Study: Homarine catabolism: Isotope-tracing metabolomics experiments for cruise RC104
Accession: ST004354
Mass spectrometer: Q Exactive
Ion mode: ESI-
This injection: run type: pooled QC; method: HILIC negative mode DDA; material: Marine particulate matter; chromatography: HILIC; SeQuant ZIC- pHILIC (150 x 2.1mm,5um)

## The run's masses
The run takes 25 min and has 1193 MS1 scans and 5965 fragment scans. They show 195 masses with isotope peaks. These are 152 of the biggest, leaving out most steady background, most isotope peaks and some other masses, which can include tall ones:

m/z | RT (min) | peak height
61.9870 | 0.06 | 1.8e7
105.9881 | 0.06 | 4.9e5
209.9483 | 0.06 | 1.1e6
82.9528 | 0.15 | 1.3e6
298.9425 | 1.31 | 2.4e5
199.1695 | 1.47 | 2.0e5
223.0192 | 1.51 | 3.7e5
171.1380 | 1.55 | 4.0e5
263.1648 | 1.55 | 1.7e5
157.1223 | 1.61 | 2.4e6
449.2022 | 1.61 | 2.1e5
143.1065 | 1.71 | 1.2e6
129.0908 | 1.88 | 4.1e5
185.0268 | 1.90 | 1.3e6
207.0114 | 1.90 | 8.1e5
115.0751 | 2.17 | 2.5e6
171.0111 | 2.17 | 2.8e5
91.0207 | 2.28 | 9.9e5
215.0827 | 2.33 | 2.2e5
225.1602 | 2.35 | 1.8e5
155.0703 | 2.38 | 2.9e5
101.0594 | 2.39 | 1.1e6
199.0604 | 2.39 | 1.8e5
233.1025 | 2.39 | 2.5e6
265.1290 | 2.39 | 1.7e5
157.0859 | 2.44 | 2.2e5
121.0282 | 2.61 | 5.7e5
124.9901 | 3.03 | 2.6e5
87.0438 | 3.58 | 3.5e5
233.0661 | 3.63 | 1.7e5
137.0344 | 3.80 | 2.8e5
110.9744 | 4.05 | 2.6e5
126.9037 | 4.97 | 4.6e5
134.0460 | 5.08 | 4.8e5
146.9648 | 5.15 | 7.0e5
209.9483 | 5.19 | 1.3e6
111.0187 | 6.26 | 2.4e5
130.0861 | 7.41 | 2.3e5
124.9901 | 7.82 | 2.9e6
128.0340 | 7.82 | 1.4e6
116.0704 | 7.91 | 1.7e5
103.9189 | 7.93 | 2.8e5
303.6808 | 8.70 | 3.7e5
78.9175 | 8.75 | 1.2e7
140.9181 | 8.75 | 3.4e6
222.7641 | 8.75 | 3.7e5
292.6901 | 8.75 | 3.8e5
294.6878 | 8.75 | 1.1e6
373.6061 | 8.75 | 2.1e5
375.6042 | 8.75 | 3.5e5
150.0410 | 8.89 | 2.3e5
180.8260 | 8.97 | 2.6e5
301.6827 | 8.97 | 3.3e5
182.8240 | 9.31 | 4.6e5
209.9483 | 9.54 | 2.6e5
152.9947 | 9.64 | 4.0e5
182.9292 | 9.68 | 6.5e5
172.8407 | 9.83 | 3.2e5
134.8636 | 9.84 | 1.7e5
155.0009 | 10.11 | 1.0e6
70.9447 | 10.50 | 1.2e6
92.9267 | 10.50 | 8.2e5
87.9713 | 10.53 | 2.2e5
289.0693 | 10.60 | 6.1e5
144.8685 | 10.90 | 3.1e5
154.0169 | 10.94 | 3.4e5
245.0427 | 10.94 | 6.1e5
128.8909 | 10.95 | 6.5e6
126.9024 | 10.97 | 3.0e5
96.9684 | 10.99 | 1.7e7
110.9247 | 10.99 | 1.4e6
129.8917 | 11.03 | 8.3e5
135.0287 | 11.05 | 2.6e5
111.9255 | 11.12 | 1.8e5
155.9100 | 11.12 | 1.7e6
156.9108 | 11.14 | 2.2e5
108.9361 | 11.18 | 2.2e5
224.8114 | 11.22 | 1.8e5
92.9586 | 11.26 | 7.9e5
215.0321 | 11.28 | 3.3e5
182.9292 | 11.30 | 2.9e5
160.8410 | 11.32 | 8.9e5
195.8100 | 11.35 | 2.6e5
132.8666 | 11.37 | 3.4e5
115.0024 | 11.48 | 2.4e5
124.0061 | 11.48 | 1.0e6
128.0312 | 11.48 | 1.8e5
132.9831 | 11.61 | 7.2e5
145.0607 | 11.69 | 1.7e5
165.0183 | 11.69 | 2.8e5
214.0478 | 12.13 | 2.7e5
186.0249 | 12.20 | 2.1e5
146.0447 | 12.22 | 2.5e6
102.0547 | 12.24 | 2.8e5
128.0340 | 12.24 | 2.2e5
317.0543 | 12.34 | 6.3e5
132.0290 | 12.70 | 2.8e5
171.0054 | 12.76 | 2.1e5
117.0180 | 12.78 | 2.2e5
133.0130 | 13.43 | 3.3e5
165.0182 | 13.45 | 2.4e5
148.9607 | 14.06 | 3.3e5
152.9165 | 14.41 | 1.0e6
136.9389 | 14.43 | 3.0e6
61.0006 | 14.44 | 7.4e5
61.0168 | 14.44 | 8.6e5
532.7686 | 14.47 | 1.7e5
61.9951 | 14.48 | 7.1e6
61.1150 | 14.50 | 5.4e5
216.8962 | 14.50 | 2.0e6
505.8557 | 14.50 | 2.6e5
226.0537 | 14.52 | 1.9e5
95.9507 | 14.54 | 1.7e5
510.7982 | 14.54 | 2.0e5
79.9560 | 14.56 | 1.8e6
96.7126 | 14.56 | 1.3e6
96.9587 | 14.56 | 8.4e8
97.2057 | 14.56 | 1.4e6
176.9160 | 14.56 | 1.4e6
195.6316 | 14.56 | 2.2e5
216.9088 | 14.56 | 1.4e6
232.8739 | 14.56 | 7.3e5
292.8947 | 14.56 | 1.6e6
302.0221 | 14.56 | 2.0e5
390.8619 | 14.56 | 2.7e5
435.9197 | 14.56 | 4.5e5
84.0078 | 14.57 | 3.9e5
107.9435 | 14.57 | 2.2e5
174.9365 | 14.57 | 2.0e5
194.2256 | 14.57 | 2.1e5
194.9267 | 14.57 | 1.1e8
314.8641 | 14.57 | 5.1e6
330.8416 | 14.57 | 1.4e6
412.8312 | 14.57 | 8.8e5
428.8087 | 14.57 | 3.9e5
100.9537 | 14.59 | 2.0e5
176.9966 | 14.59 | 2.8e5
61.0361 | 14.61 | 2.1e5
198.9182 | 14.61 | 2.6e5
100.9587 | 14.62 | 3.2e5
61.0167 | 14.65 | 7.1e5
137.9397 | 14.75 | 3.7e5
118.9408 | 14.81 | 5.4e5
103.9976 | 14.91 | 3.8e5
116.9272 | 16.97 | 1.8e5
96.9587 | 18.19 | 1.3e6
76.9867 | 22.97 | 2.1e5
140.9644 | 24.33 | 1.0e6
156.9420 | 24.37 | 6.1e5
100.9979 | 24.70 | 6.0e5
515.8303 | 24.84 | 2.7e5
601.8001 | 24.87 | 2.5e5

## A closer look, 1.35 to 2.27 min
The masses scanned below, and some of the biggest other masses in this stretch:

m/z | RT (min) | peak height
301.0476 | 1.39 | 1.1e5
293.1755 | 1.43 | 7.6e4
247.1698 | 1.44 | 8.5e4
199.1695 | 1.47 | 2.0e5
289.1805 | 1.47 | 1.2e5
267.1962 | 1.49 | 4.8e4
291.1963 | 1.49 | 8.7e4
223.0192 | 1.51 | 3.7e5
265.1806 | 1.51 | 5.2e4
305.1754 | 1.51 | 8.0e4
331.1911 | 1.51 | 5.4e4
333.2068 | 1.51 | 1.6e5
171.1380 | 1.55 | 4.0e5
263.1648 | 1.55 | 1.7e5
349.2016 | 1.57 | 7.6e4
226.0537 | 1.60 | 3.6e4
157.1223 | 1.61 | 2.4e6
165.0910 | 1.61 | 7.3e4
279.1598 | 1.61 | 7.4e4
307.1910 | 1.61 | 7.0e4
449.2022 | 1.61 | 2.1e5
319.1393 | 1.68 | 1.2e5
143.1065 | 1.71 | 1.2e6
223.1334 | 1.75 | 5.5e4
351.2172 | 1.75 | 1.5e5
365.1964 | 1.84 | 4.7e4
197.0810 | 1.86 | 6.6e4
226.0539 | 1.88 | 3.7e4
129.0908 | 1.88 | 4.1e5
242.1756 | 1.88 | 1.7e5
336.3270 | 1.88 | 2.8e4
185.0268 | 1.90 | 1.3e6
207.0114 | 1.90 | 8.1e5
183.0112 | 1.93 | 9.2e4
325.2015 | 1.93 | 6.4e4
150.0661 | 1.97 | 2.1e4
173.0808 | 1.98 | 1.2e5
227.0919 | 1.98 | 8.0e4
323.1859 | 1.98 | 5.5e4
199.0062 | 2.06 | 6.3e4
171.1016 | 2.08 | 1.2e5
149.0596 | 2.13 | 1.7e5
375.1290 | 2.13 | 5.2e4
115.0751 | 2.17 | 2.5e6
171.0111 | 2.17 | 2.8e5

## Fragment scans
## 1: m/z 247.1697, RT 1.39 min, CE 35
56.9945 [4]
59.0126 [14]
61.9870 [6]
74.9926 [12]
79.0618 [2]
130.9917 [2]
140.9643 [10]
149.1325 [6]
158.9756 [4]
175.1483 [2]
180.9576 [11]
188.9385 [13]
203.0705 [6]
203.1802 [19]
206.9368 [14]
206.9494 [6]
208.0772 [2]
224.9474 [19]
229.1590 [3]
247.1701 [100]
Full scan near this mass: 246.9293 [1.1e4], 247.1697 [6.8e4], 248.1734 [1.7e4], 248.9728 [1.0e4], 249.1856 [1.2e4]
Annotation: Ion formula C16H23O2-; adduct and structure open.

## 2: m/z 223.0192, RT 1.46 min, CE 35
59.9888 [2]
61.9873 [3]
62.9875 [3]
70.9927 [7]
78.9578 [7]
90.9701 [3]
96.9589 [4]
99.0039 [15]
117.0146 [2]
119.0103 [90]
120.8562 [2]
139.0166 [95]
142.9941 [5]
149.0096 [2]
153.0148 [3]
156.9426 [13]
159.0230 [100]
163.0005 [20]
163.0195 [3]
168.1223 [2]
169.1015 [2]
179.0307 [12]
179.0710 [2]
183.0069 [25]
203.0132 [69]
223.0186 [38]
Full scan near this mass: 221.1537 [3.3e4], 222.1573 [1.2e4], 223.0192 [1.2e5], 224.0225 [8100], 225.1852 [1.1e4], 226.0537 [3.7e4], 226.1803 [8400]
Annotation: Tentative composition C6H5F6O2-.

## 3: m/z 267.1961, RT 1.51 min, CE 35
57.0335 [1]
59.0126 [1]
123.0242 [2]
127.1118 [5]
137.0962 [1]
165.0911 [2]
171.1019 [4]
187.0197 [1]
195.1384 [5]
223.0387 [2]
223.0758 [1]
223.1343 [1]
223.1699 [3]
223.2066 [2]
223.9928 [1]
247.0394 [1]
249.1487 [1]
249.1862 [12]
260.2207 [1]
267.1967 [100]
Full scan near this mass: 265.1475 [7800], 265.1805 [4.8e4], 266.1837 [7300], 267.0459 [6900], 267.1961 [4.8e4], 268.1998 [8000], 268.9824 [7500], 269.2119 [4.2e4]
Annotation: Likely formula C16H28O3 ([M-H]-, ion C16H27O3-).

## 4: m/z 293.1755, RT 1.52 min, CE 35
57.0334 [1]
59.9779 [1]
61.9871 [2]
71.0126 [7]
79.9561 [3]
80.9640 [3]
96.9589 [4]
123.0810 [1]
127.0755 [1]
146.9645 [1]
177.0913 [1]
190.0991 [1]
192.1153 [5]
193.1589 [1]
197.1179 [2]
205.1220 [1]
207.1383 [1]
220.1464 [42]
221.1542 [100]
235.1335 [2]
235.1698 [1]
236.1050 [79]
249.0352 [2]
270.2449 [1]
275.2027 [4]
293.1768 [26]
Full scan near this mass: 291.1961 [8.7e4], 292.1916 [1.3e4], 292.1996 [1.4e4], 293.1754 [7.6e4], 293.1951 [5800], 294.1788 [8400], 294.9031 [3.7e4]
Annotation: Ion formula C17H25O4-; adduct and structure open. This scan alone may not settle the call.

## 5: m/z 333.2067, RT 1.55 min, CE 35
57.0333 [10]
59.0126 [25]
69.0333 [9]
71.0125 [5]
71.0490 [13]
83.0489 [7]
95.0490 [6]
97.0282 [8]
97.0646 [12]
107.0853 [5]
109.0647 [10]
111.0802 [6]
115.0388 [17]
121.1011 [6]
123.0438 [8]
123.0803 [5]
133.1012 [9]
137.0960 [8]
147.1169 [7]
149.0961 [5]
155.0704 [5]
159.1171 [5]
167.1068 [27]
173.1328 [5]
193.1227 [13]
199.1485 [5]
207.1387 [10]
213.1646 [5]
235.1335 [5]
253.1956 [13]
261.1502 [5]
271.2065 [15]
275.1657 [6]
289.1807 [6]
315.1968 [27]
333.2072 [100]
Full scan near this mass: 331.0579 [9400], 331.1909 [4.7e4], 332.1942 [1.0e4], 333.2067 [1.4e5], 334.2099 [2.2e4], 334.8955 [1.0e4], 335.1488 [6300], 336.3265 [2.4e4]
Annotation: Ion formula C20H29O4-; adduct and structure open.

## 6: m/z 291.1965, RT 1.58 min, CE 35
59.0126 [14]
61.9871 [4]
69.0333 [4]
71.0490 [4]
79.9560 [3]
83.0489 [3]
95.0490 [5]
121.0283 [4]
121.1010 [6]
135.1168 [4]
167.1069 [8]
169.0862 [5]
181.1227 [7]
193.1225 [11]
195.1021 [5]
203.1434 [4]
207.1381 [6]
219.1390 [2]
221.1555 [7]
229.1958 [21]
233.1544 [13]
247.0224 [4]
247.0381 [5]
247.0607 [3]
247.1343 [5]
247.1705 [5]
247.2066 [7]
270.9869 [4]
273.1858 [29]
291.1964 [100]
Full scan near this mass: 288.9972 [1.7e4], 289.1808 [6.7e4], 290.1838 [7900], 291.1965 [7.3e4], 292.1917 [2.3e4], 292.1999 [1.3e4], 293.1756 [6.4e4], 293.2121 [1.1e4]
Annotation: Ion formula C18H27O3-; adduct and structure open. This ion alone may not settle the call.

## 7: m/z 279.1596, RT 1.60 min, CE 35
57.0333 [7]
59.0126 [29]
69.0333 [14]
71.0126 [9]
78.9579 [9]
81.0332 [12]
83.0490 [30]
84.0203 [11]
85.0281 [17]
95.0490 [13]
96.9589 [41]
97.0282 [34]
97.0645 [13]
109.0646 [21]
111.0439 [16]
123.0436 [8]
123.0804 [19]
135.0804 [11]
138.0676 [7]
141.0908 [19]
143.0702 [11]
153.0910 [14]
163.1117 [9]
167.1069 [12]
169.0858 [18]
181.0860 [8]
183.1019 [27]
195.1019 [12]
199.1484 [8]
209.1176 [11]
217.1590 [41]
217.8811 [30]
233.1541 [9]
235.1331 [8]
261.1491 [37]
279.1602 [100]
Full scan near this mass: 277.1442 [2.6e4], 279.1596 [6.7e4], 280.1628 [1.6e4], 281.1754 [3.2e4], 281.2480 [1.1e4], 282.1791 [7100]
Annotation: Ion formula C16H23O4-; adduct and structure open.

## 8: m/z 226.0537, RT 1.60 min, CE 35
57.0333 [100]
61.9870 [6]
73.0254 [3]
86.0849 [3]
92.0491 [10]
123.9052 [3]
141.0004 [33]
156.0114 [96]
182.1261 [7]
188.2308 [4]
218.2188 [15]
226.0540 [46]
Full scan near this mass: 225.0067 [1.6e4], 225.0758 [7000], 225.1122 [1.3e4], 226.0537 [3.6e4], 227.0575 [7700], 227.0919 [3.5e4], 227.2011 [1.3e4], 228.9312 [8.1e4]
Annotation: Tentative composition C10H12NO3S-. This spectrum alone may not be enough to confirm it.

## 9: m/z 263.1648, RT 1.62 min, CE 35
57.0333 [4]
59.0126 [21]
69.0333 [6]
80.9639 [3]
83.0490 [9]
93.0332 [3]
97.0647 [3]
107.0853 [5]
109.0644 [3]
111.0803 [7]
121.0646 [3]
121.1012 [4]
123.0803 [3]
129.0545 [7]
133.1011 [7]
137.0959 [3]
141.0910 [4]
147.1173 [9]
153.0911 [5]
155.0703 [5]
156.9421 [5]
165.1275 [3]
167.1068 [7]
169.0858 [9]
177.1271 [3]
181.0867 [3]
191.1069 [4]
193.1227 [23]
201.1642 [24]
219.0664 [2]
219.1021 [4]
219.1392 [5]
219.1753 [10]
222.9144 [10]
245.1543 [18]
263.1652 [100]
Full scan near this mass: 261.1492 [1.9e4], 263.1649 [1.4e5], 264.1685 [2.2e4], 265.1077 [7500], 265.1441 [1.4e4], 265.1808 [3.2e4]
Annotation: Ion formula C16H23O3-; adduct and structure open. This scan alone may not settle the call.

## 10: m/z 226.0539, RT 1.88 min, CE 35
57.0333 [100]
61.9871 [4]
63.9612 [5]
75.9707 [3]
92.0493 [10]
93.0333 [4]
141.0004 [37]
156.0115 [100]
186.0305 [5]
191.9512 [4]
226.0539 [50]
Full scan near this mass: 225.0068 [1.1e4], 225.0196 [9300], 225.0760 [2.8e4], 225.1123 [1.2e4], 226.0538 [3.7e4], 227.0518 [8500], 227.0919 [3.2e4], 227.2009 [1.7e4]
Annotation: Tentative composition C10H12NO3S-. This spectrum alone may not be enough to confirm it.

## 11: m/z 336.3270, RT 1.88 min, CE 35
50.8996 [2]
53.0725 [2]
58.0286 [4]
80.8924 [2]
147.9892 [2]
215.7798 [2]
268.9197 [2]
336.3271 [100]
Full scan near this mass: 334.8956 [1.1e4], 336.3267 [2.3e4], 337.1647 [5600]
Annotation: Tentative composition C22H42NO-. This scan alone may not settle the call.

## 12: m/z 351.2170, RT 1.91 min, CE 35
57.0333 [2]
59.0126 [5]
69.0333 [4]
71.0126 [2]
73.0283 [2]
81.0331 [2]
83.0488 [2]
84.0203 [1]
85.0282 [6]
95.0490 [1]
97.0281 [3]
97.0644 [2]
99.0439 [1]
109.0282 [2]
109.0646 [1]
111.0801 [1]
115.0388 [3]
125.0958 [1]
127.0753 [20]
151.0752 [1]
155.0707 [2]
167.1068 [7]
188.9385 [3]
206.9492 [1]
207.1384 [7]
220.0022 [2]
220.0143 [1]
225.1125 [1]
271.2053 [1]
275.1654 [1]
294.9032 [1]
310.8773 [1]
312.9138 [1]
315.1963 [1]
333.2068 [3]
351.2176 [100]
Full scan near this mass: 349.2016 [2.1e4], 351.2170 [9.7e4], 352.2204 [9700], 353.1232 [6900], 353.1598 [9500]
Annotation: Likely formula C20H32O5 ([M-H]-, ion C20H31O5-).

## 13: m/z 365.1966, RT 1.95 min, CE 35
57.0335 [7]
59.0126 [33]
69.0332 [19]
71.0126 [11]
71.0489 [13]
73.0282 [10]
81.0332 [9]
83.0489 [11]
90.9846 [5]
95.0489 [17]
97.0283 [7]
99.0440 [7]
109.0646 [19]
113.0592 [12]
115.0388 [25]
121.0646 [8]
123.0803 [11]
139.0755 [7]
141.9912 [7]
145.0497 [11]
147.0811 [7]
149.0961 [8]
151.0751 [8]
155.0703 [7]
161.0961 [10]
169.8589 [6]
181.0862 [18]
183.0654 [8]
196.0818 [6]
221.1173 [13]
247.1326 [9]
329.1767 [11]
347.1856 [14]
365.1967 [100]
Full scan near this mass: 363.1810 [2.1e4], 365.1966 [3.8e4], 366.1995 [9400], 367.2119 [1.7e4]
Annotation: Ion formula C20H29O6-; adduct and structure open. This scan alone may not settle the call.

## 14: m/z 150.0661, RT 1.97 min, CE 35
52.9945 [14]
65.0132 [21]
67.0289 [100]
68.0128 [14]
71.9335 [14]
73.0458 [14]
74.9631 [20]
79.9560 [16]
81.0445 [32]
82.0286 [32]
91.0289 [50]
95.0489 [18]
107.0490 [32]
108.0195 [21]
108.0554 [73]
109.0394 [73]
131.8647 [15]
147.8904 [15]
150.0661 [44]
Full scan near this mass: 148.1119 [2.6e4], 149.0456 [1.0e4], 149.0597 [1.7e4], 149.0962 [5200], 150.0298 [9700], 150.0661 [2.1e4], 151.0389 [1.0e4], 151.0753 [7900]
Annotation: Mass differences fit C2H2O to 108.0554, C3H6 to 108.0195. No confident formula. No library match.

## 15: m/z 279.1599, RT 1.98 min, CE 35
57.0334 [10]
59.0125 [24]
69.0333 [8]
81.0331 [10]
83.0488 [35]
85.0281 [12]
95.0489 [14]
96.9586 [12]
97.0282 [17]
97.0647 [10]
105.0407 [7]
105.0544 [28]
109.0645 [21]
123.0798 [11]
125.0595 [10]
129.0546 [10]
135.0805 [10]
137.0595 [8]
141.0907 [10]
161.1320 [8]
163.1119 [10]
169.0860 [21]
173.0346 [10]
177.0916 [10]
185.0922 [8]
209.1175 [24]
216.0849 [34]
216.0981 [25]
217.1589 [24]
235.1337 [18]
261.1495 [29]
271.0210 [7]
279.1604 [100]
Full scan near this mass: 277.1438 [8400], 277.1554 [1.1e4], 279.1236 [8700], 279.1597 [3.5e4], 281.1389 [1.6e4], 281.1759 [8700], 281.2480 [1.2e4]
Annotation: Ion formula C16H23O4-; adduct and structure open.

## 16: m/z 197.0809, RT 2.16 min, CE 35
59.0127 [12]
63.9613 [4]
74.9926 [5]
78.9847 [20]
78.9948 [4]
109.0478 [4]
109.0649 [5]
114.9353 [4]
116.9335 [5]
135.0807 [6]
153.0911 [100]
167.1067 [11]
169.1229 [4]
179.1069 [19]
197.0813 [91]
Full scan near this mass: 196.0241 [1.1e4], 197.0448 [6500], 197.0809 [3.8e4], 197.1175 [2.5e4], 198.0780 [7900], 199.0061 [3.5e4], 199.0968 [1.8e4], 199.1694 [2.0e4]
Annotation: Tentative composition C10H13O4-. This scan alone may not settle the call.

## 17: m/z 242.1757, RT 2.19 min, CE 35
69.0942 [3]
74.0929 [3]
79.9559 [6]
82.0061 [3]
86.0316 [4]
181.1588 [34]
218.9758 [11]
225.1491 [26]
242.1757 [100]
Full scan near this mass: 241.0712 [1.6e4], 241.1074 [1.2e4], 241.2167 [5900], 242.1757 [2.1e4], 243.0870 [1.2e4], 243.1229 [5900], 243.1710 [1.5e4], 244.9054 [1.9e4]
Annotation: Likely formula C13H25NO3 ([M-H]-, ion C13H24NO3-).

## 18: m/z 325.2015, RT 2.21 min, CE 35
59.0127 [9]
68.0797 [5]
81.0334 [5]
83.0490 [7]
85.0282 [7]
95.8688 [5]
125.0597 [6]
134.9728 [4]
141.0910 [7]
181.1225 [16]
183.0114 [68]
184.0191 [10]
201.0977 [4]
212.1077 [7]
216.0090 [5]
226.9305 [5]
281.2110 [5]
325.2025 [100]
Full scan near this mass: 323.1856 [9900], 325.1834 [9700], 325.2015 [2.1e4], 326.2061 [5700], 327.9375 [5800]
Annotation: Ion formula C18H29O5-; adduct and structure open. This scan alone may not settle the call.

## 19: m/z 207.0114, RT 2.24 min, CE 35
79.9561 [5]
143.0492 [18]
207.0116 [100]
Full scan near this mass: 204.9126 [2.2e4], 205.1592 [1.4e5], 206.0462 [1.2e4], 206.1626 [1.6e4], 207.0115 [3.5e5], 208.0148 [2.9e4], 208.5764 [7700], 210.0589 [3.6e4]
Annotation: Tentative composition C10H7O3S-. This scan alone may not settle the call.

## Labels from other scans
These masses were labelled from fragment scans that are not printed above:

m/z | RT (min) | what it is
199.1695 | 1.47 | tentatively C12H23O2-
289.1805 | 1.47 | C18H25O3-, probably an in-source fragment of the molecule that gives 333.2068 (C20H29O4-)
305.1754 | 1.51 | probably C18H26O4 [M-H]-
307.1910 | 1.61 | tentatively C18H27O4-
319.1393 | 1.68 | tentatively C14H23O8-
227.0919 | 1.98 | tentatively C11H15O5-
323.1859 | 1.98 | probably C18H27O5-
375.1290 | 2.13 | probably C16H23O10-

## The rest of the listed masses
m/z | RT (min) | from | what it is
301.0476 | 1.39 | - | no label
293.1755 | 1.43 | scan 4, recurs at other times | probably C17H25O4- (perhaps background, or a peak's tail)
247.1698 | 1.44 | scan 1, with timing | C16H23O2-, probably an in-source fragment of the molecule that gives 291.1963 (C18H27O3-)
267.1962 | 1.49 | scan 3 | probably C16H28O3 [M-H]-
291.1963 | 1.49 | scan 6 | probably C18H27O3-
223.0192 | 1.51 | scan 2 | tentatively C6H5F6O2-
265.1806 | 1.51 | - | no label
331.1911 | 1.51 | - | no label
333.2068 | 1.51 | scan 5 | probably C20H29O4-
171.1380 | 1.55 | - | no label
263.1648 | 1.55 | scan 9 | probably C16H23O3-
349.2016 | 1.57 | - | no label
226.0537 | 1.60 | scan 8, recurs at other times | tentatively C10H12NO3S- (perhaps background, or a peak's tail)
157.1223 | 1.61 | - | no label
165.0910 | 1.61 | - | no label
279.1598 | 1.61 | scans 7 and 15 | probably C16H23O4-
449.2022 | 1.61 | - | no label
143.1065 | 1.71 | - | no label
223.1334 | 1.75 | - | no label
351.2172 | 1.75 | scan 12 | probably C20H32O5 [M-H]-
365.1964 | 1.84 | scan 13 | probably C20H29O6-
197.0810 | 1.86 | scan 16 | tentatively C10H13O4-
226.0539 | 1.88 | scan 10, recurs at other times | tentatively C10H12NO3S- (perhaps background, or a peak's tail)
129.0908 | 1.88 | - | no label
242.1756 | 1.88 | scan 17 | probably C13H25NO3 [M-H]-
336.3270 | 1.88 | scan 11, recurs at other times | tentatively C22H42NO- (perhaps background, or a peak's tail)
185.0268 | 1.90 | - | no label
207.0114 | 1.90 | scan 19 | tentatively C10H7O3S-
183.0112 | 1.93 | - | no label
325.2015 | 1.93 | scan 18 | probably C18H29O5-
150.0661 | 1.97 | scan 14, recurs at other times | no label (perhaps background, or a peak's tail)
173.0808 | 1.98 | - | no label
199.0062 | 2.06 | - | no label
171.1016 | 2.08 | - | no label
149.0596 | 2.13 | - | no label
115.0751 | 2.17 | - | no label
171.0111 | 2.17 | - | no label